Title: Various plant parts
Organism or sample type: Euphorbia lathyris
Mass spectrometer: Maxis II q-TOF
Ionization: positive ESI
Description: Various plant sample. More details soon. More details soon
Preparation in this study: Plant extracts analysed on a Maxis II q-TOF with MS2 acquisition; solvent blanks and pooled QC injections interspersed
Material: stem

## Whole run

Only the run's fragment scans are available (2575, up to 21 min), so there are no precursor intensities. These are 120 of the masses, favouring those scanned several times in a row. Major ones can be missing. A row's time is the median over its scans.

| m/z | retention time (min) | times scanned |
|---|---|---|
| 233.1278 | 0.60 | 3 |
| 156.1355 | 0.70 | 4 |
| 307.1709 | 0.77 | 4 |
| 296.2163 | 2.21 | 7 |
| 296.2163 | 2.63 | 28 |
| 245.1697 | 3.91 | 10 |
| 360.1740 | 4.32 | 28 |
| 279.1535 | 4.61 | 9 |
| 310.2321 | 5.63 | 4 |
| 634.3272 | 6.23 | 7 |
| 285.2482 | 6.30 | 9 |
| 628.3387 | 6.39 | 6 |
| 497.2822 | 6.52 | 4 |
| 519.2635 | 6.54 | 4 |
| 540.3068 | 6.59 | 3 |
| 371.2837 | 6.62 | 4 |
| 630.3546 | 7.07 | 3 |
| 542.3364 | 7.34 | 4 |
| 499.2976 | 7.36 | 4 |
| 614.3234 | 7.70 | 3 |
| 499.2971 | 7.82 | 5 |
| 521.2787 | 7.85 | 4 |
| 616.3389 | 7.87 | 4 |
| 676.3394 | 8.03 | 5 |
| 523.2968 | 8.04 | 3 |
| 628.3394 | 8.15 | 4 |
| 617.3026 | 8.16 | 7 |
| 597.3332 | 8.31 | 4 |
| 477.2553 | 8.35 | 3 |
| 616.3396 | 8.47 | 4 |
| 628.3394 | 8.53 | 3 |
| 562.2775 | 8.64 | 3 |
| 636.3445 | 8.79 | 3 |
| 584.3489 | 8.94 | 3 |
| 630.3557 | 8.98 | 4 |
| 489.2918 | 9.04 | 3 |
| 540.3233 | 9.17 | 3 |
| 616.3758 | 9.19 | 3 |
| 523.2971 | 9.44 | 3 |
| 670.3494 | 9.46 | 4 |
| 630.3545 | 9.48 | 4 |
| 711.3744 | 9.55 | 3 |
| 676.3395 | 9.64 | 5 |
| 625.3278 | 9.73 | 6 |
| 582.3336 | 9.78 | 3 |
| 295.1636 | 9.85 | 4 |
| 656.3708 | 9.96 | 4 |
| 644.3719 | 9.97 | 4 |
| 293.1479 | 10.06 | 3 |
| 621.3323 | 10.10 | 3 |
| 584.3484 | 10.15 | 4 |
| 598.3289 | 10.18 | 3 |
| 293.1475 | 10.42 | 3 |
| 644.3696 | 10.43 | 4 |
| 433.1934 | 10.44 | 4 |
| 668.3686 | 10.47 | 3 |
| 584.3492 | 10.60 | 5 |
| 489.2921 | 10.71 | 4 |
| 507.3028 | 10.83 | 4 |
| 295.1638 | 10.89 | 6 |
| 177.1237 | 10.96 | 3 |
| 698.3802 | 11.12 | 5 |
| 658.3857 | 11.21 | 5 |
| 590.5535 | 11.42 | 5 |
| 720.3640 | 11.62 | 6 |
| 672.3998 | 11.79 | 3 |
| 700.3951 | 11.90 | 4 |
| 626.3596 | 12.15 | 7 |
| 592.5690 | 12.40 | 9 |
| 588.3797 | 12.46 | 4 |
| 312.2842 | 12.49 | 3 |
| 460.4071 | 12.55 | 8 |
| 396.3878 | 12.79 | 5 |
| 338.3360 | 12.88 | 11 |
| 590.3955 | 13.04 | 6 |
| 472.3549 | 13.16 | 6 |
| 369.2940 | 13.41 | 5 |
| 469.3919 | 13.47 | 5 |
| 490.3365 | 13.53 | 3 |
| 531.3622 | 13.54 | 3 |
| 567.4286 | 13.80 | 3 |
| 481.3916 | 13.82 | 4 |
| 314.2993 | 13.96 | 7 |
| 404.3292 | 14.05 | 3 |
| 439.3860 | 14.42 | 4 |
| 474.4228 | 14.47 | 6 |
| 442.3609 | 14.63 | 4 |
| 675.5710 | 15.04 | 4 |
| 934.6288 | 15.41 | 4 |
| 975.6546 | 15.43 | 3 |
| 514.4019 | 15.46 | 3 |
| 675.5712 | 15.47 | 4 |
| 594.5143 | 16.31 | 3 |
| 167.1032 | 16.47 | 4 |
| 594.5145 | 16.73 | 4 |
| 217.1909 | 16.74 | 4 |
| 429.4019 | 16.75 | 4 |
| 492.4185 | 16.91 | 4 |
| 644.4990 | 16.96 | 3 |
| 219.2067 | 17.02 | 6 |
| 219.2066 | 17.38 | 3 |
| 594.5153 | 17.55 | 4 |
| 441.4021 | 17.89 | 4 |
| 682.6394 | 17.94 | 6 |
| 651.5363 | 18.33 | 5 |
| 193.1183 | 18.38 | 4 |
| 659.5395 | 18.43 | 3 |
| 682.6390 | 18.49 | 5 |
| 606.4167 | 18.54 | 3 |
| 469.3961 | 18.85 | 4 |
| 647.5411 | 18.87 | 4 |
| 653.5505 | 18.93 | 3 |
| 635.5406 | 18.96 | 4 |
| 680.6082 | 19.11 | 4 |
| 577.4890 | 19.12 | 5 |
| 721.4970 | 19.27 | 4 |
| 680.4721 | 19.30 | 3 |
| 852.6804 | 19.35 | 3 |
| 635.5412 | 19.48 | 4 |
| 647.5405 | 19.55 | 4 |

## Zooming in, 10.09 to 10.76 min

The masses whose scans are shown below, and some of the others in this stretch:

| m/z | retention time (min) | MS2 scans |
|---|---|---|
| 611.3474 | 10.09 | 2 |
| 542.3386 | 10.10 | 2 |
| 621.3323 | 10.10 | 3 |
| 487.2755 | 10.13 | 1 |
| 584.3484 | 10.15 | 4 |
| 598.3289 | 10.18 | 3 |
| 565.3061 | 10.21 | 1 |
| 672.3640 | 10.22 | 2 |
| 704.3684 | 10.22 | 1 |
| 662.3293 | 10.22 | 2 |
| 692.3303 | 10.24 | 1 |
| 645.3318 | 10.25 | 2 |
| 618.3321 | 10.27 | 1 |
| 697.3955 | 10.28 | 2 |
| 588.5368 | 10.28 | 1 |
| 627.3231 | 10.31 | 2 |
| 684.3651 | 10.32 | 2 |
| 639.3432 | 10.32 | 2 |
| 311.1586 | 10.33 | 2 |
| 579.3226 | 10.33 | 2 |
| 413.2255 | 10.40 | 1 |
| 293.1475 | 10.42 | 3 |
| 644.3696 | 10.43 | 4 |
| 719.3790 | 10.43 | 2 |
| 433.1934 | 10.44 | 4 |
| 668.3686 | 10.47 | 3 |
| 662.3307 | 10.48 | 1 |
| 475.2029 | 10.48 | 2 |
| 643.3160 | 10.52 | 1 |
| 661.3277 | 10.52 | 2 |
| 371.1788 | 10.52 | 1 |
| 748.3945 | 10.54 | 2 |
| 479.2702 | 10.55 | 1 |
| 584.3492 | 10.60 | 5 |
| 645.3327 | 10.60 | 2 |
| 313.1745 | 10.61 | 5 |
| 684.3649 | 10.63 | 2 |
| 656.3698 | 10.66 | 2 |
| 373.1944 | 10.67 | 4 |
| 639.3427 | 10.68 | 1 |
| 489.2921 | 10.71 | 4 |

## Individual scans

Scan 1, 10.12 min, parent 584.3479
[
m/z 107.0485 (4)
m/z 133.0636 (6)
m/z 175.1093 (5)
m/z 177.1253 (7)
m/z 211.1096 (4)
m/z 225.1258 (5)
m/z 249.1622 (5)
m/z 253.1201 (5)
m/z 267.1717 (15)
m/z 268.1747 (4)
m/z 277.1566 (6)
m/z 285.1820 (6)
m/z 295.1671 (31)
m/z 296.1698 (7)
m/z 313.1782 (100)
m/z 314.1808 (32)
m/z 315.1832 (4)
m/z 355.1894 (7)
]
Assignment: Best ion formula, uncertain: C32H51NNaO7+. This ion alone may not settle the call. Confidence 0.88.

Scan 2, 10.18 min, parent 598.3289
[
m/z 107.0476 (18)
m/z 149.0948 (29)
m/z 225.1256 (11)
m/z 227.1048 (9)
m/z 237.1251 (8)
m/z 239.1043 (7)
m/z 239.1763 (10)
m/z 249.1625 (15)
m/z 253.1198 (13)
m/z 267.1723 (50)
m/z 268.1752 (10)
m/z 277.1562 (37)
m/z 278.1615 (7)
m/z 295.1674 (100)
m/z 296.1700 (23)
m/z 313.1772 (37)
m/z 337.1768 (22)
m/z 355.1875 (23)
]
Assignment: Best ion formula, uncertain: C34H48NO8+. Confidence 0.59.
Peaks: m/z 107.0476 C7H7O+ | m/z 149.0948 C10H13O+ | m/z 225.1256 C16H17O+ | m/z 227.1048 C15H15O2+ | m/z 237.1251 C17H17O+ | m/z 239.1043 C16H15O2+ | m/z 239.1763 C18H23+ | m/z 249.1625 C19H21+ | m/z 253.1198 C17H17O2+ | m/z 267.1723 C19H23O+ | m/z 277.1562 C20H21O+ | m/z 295.1674 C20H23O2+ | m/z 313.1772 C20H25O3+ | m/z 337.1768 C22H25O3+ | m/z 355.1875 C22H27O4+

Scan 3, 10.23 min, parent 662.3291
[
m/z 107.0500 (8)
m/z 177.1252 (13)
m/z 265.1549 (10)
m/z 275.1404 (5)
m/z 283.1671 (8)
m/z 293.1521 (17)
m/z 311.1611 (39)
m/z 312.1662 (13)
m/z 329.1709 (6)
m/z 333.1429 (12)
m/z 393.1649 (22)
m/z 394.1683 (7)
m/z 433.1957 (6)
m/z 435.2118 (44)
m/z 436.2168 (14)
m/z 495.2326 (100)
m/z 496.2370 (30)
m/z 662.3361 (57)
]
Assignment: Tentative formulas, best first: C31H53NO12P+ 0.09.

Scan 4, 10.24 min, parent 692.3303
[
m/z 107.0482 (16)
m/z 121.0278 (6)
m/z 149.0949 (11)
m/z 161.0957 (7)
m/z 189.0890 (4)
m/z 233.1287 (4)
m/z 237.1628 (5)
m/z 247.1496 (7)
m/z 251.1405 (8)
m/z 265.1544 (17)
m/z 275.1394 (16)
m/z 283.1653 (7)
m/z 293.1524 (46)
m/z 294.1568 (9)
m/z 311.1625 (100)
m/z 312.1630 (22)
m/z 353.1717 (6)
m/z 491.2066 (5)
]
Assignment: Tentative formulas, best first: C35H50NO13+ 0.15.

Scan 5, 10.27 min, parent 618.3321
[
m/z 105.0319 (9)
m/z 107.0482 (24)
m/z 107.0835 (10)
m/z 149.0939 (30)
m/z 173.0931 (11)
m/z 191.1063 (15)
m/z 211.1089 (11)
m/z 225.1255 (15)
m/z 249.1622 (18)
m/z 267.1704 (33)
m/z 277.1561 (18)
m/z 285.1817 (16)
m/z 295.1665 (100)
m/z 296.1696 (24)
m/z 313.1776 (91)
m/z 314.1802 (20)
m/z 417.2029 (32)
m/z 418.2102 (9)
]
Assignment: Best ion formula, uncertain: C34H49O10+. What was isolated is the M+1 isotope of that ion. Confidence 0.77.

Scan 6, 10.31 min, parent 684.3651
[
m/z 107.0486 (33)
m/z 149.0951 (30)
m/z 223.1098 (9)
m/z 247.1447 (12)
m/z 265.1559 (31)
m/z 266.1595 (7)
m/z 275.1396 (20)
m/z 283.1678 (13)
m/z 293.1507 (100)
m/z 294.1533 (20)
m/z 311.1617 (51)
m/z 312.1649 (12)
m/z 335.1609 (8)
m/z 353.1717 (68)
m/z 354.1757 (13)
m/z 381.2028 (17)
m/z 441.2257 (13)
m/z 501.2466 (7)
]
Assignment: Likely formula C38H50O10 ([M+NH4]+, ion C38H54NO10+). Confidence 0.98. Likely class: Prenol lipids.
Peaks: m/z 107.0486 C7H7O+ | m/z 149.0951 C10H13O+ | m/z 223.1098 C16H15O+ | m/z 247.1447 C19H19+ | m/z 265.1559 C19H21O+ | m/z 275.1396 C20H19O+ | m/z 283.1678 C19H23O2+ | m/z 293.1507 C20H21O2+ | m/z 311.1617 C20H23O3+ | m/z 335.1609 C22H23O3+ | m/z 353.1717 C22H25O4+ | m/z 381.2028 C24H29O4+ | m/z 441.2257 C26H33O6+ | m/z 501.2466 C28H37O8+

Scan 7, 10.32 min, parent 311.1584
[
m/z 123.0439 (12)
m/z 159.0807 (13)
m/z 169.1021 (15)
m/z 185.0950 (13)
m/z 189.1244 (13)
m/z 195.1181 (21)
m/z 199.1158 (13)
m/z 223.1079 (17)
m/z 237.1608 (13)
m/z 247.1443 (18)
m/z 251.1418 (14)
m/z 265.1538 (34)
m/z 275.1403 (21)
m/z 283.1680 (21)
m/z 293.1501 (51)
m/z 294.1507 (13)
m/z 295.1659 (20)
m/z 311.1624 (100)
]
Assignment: Tentative formulas, best first: C15H23N2O5+ 0.62. Top candidate: [M+H]+ of C15H22N2O5. Under C15H23N2O5+: fragments: 293.1501 C15H21N2O4+, 283.1680 C14H23N2O4+, 275.1403 C15H19N2O3+, 265.1538 C14H21N2O3+, 247.1443 C14H19N2O2+, 237.1608 C13H21N2O2+, 223.1079 C11H15N2O3+, 189.1244 C8H17N2O3+, 185.0950 C13H13O+, 169.1021 C13H13+, 159.0807 C11H11O+, 123.0439 C7H7O2+. Mass differences fit CH2O2 to 265.1538, CH2O2 + H2O to 247.1443.

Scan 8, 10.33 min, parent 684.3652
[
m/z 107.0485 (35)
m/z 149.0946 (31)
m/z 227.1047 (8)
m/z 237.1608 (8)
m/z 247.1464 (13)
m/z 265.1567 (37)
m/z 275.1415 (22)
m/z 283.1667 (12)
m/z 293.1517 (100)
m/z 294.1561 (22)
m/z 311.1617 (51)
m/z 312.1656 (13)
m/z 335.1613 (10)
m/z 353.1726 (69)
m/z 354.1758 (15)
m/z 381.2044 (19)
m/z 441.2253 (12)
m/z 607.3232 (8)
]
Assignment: Likely formula C38H50O10 ([M+NH4]+, ion C38H54NO10+). Confidence 0.98. Likely class: Prenol lipids.
Peaks: m/z 107.0485 C7H7O+ | m/z 149.0946 C10H13O+ | m/z 227.1047 C15H15O2+ | m/z 237.1608 C18H21+ | m/z 247.1464 C19H19+ | m/z 265.1567 C19H21O+ | m/z 275.1415 C20H19O+ | m/z 283.1667 C19H23O2+ | m/z 293.1517 C20H21O2+ | m/z 311.1617 C20H23O3+ | m/z 335.1613 C22H23O3+ | m/z 353.1726 C22H25O4+ | m/z 381.2044 C24H29O4+ | m/z 441.2253 C26H33O6+ | m/z 607.3232 C36H47O8+

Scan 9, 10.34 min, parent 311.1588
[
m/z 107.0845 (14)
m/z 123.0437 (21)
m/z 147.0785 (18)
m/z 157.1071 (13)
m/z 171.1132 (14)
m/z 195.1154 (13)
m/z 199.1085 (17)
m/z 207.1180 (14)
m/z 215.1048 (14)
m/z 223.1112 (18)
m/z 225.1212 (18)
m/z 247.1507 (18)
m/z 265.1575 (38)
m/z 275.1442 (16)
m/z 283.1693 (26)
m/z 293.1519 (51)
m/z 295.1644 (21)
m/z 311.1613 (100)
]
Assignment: Tentative formulas, best first: C13H28O6P+ 0.45.

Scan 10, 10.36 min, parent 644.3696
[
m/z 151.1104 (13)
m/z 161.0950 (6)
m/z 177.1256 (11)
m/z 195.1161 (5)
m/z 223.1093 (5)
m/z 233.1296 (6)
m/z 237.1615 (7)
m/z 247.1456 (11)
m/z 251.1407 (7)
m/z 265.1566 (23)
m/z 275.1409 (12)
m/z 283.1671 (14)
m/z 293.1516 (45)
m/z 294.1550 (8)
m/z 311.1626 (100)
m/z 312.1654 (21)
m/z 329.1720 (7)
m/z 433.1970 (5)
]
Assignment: Tentative formulas, best first: C29H60NO10P2+ 0.13.

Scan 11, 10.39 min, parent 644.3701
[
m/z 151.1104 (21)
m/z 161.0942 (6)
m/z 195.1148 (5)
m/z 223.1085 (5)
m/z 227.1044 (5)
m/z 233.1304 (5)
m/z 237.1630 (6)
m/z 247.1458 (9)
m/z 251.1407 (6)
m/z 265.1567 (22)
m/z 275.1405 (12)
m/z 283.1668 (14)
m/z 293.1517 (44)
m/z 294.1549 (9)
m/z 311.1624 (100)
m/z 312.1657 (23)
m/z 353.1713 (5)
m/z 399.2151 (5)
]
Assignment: Tentative formulas, best first: C29H60NO10P2+ 0.13.

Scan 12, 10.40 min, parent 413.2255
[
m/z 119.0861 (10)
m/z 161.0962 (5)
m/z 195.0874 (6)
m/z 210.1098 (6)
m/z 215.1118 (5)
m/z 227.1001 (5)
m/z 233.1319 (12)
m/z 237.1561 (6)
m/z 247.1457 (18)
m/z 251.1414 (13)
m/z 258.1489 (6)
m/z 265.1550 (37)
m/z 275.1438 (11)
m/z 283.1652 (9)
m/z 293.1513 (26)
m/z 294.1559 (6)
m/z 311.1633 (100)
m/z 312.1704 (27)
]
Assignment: No annotation.

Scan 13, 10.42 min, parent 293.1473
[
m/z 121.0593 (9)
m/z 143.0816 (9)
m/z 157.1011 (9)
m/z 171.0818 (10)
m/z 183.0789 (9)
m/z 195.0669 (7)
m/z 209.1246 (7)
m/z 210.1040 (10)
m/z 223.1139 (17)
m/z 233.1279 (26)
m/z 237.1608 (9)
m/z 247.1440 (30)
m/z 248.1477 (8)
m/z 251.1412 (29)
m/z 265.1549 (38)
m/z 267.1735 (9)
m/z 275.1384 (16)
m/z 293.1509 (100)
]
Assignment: Tentative formulas, best first: C15H21N2O4+ 0.37. Mass differences fit H2O to 275.1384, C2H4O2 to 233.1279.

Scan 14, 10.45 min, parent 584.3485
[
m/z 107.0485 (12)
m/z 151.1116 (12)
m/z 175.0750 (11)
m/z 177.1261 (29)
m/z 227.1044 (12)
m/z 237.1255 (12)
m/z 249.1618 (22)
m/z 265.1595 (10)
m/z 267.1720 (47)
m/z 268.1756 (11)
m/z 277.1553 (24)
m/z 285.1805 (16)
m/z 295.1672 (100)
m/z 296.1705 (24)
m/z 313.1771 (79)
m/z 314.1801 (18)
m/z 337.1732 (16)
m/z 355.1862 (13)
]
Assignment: Ion formula C32H51NNaO7+; adduct and structure open. This ion alone may not settle the call. Confidence 0.93.
Peaks: m/z 107.0485 C7H7O+ | m/z 151.1116 C10H15O+ | m/z 175.0750 C11H11O2+ | m/z 265.1595 C19H21O+ | m/z 285.1805 C17H26NaO2+ | m/z 337.1732 C20H26NaO3+

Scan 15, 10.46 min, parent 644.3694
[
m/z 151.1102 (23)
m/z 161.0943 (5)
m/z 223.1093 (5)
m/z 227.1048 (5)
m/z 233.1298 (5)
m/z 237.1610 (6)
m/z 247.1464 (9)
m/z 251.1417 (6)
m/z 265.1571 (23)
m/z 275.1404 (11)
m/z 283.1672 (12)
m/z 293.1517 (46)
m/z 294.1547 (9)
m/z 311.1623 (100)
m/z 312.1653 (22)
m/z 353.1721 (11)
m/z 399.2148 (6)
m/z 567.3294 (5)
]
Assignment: Tentative formulas, best first: C29H60NO10P2+ 0.13.

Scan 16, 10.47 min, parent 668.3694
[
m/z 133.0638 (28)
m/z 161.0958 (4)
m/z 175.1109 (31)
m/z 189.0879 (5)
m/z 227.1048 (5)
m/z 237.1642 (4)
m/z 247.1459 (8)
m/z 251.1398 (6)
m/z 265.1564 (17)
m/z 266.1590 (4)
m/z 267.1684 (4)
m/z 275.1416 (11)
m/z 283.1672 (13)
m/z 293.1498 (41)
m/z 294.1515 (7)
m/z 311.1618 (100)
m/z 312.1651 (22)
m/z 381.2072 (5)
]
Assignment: Likely formula C38H50O9 ([M+NH4]+, ion C38H54NO9+). Confidence 0.95. Likely class: Prenol lipids.
Peaks: m/z 133.0638 C9H9O+ | m/z 161.0958 C11H13O+ | m/z 175.1109 C12H15O+ | m/z 227.1048 C15H15O2+ | m/z 237.1642 C18H21+ | m/z 247.1459 C19H19+ | m/z 251.1398 C18H19O+ | m/z 265.1564 C19H21O+ | m/z 275.1416 C20H19O+ | m/z 283.1672 C19H23O2+ | m/z 293.1498 C20H21O2+ | m/z 311.1618 C20H23O3+

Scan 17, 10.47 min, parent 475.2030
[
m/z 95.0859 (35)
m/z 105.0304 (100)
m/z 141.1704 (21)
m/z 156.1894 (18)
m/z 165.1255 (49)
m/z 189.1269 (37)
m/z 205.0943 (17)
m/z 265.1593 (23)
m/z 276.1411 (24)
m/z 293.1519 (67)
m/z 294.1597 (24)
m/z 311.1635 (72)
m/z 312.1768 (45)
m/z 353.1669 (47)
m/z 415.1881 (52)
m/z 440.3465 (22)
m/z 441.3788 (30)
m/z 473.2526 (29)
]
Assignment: Low-mass fragments fit 95.0859 C7H11+.

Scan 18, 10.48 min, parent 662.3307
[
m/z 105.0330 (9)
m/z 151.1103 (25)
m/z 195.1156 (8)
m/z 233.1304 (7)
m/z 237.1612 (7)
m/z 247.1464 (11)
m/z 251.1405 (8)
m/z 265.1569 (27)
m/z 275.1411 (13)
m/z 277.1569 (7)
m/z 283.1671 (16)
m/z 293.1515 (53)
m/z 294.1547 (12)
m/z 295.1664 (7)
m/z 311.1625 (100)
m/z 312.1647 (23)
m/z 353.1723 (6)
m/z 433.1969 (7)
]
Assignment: Likely formula C38H44O9 ([M+NH4]+, ion C38H48NO9+). Confidence 0.97. Likely class: Prenol lipids.
Peaks: m/z 105.0330 C7H5O+ | m/z 151.1103 C10H15O+ | m/z 195.1156 C15H15+ | m/z 233.1304 C18H17+ | m/z 237.1612 C18H21+ | m/z 247.1464 C19H19+ | m/z 251.1405 C18H19O+ | m/z 265.1569 C19H21O+ | m/z 275.1411 C20H19O+ | m/z 277.1569 C20H21O+ | m/z 283.1671 C19H23O2+ | m/z 293.1515 C20H21O2+ | m/z 295.1664 C20H23O2+ | m/z 311.1625 C20H23O3+ | m/z 353.1723 C22H25O4+ | m/z 433.1969 C27H29O5+

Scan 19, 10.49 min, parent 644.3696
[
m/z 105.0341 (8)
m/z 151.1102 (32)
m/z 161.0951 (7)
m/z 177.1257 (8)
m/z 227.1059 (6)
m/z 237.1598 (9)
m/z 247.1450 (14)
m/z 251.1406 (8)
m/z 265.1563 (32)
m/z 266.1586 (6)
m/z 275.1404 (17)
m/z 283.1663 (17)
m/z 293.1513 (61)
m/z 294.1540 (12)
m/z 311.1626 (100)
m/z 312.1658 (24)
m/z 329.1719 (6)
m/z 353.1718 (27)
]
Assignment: Tentative formulas, best first: C29H60NO10P2+ 0.12.

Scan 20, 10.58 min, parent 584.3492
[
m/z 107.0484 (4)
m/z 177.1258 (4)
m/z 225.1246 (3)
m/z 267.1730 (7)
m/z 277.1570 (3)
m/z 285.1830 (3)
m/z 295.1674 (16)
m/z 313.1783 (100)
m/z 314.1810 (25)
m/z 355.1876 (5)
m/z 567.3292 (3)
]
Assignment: Ion formula C32H51NNaO7+; adduct and structure open. This ion alone may not settle the call. Confidence 0.92.

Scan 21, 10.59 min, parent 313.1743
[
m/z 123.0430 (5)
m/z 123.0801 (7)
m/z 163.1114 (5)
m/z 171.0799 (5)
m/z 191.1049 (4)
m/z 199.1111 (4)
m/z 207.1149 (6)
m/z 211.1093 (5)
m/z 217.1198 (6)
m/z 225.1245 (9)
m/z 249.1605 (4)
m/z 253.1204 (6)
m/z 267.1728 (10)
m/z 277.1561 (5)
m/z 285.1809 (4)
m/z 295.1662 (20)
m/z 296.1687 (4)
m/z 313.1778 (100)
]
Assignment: Tentative formulas, best first: C15H25N2O5+ 0.56. Top candidate: [M+H]+ of C15H24N2O5. Under C15H25N2O5+: assigned ions: 295.1662 C15H23N2O4+, 285.1809 C14H25N2O4+, 277.1561 C15H21N2O3+, 267.1728 C14H23N2O3+, 253.1204 C12H17N2O4+, 249.1605 C14H21N2O2+, 225.1245 C11H17N2O3+, 211.1093 C10H15N2O3+, 207.1149 C11H15N2O2+, 199.1111 C14H15O+, 191.1049 C12H15O2+, 171.0799 C12H11O+, 163.1114 C11H15O+, 123.0801 C8H11O+, 123.0430 C7H7O2+. Mass differences fit CO to 285.1809, CH2O2 + H2O to 249.1605.

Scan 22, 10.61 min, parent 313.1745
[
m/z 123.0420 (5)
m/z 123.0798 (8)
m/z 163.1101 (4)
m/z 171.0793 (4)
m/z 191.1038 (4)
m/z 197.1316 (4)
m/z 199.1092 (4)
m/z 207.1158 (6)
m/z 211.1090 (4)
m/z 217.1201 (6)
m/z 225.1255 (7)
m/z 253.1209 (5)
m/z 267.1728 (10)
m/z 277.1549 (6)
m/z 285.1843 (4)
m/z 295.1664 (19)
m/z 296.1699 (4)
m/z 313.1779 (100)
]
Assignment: Tentative formulas, best first: C15H25N2O5+ 0.79; C13H30O6P+ 0.14. Top candidate: [M+H]+ of C15H24N2O5. Under C15H25N2O5+: fragments: 295.1664 C15H23N2O4+, 277.1549 C15H21N2O3+, 267.1728 C14H23N2O3+, 225.1255 C11H17N2O3+, 211.1090 C10H15N2O3+, 191.1038 C7H15N2O4+, 171.0793 C12H11O+, 163.1101 C11H15O+, 123.0798 C8H11O+, 123.0420 C7H7O2+. Mass differences fit 2 H2O to 277.1549.

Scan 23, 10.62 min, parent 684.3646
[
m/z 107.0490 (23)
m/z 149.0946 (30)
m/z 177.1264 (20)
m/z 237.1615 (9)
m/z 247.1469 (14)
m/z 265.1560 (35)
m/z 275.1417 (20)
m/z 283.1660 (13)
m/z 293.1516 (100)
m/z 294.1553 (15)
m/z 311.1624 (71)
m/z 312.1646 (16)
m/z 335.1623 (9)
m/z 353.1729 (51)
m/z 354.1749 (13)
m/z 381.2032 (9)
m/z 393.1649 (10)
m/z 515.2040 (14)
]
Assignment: Likely formula C38H50O10 ([M+NH4]+, ion C38H54NO10+). Confidence 0.98. Likely class: Prenol lipids.
Peaks: m/z 107.0490 C7H7O+ | m/z 149.0946 C10H13O+ | m/z 177.1264 C12H17O+ | m/z 237.1615 C18H21+ | m/z 247.1469 C19H19+ | m/z 265.1560 C19H21O+ | m/z 275.1417 C20H19O+ | m/z 283.1660 C19H23O2+ | m/z 293.1516 C20H21O2+ | m/z 311.1624 C20H23O3+ | m/z 335.1623 C22H23O3+ | m/z 353.1729 C22H25O4+ | m/z 381.2032 C24H29O4+ | m/z 393.1649 C24H25O5+

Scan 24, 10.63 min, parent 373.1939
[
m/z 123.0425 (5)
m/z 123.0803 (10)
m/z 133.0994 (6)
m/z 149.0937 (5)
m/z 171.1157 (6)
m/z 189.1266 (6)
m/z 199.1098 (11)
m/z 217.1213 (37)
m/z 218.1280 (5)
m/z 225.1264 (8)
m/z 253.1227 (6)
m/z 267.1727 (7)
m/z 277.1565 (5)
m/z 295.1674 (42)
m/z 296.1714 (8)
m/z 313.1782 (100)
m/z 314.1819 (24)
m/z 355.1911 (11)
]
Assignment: Tentative formulas, best first: C22H30O3P+ 0.09.

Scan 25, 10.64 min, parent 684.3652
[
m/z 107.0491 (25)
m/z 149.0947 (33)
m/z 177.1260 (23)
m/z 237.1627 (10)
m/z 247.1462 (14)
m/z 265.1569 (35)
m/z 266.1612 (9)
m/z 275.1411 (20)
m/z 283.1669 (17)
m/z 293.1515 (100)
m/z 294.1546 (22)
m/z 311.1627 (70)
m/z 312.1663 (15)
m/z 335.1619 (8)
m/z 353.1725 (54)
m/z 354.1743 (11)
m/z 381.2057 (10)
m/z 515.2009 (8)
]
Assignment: Likely formula C38H50O10 ([M+NH4]+, ion C38H54NO10+). Confidence 0.98. Likely class: Prenol lipids.
Peaks: m/z 107.0491 C7H7O+ | m/z 149.0947 C10H13O+ | m/z 177.1260 C12H17O+ | m/z 237.1627 C18H21+ | m/z 247.1462 C19H19+ | m/z 265.1569 C19H21O+ | m/z 275.1411 C20H19O+ | m/z 283.1669 C19H23O2+ | m/z 293.1515 C20H21O2+ | m/z 311.1627 C20H23O3+ | m/z 335.1619 C22H23O3+ | m/z 353.1725 C22H25O4+ | m/z 381.2057 C24H29O4+

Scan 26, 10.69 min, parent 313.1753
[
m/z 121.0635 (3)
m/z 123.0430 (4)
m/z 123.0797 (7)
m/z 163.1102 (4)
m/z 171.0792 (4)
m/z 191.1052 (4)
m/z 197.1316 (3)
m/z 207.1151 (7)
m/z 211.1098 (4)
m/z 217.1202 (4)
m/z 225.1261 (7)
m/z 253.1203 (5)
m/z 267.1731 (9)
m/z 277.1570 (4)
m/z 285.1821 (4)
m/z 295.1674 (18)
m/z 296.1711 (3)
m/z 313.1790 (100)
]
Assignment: Tentative formulas, best first: C13H30O6P+ 0.21. Mass differences fit CO to 285.1821.

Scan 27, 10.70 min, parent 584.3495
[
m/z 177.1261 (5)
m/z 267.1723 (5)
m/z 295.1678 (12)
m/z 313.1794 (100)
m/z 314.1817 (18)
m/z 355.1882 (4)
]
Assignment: Best ion formula, uncertain: C32H51NNaO7+. This ion alone may not settle the call. Confidence 0.90.

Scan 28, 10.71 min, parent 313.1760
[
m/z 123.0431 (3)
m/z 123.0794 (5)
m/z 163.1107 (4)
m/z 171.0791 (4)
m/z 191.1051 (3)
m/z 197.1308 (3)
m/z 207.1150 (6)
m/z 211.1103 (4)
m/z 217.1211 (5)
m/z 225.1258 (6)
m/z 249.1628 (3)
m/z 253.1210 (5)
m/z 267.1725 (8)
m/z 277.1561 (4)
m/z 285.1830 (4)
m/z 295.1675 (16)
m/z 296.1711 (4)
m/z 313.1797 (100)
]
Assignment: Best ion formula, uncertain: C20H25O3+. This scan alone may not settle the call. Confidence 0.85.
Peaks: m/z 123.0431 C7H7O2+ | m/z 123.0794 C8H11O+ | m/z 163.1107 C11H15O+ | m/z 171.0791 C12H11O+ | m/z 191.1051 C12H15O2+ | m/z 197.1308 C15H17+ | m/z 207.1150 C16H15+ | m/z 211.1103 C15H15O+ | m/z 217.1211 C14H17O2+ | m/z 225.1258 C16H17O+ | m/z 249.1628 C19H21+ | m/z 253.1210 C17H17O2+ | m/z 267.1725 C19H23O+ | m/z 277.1561 C20H21O+ | m/z 285.1830 C19H25O2+ | m/z 295.1675 C20H23O2+ | m/z 313.1797 precursor

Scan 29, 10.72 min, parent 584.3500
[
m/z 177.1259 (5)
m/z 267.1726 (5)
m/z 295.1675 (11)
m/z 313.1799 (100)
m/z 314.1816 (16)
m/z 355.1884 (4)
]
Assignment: Ion formula C32H51NNaO7+; adduct and structure open. This ion alone may not settle the call. Confidence 0.93.

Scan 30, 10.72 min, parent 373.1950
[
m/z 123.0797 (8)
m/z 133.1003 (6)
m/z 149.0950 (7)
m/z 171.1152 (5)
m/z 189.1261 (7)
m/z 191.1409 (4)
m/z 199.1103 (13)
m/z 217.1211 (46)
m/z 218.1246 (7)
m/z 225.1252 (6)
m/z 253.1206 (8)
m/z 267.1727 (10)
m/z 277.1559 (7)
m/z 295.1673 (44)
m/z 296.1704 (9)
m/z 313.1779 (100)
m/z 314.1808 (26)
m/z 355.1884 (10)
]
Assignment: Tentative formulas, best first: C17H29N2O7+ 0.33.

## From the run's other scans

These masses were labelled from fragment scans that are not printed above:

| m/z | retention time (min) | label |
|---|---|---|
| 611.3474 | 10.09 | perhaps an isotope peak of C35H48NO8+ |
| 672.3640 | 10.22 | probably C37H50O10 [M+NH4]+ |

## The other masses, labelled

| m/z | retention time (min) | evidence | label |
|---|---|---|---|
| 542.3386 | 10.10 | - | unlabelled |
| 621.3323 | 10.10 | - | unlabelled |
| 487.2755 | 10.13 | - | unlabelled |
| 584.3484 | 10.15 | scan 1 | tentatively C32H51NNaO7+ |
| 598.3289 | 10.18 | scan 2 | tentatively C34H48NO8+ |
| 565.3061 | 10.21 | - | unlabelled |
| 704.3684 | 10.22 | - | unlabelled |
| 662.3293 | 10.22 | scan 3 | unlabelled |
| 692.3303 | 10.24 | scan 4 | unlabelled |
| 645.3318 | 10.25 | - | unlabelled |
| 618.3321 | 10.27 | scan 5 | perhaps an isotope peak of C34H49O10+ |
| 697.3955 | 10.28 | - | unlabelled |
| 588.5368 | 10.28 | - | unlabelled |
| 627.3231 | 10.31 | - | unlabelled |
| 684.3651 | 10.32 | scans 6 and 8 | probably C38H50O10 [M+NH4]+ |
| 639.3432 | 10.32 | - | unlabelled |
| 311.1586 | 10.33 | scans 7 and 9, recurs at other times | unlabelled (perhaps background, or a peak's tail) |
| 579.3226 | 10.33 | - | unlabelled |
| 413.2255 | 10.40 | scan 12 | unlabelled |
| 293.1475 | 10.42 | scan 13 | unlabelled |
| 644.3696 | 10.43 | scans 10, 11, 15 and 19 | unlabelled |
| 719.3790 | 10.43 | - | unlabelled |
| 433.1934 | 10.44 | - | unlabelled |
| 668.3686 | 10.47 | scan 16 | probably C38H50O9 [M+NH4]+ |
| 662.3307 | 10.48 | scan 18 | probably C38H44O9 [M+NH4]+ |
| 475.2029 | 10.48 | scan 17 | unlabelled |
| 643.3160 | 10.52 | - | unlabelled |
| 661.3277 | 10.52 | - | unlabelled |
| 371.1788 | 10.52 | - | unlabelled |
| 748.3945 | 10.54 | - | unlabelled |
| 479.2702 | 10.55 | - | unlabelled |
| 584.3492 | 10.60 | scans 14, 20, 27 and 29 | probably C32H51NNaO7+ |
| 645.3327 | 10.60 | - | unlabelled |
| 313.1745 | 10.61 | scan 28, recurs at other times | tentatively C20H25O3+ (perhaps background, or a peak's tail) |
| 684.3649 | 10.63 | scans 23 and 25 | probably C38H50O10 [M+NH4]+ |
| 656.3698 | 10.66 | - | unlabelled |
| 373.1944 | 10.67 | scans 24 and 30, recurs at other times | unlabelled (perhaps background, or a peak's tail) |
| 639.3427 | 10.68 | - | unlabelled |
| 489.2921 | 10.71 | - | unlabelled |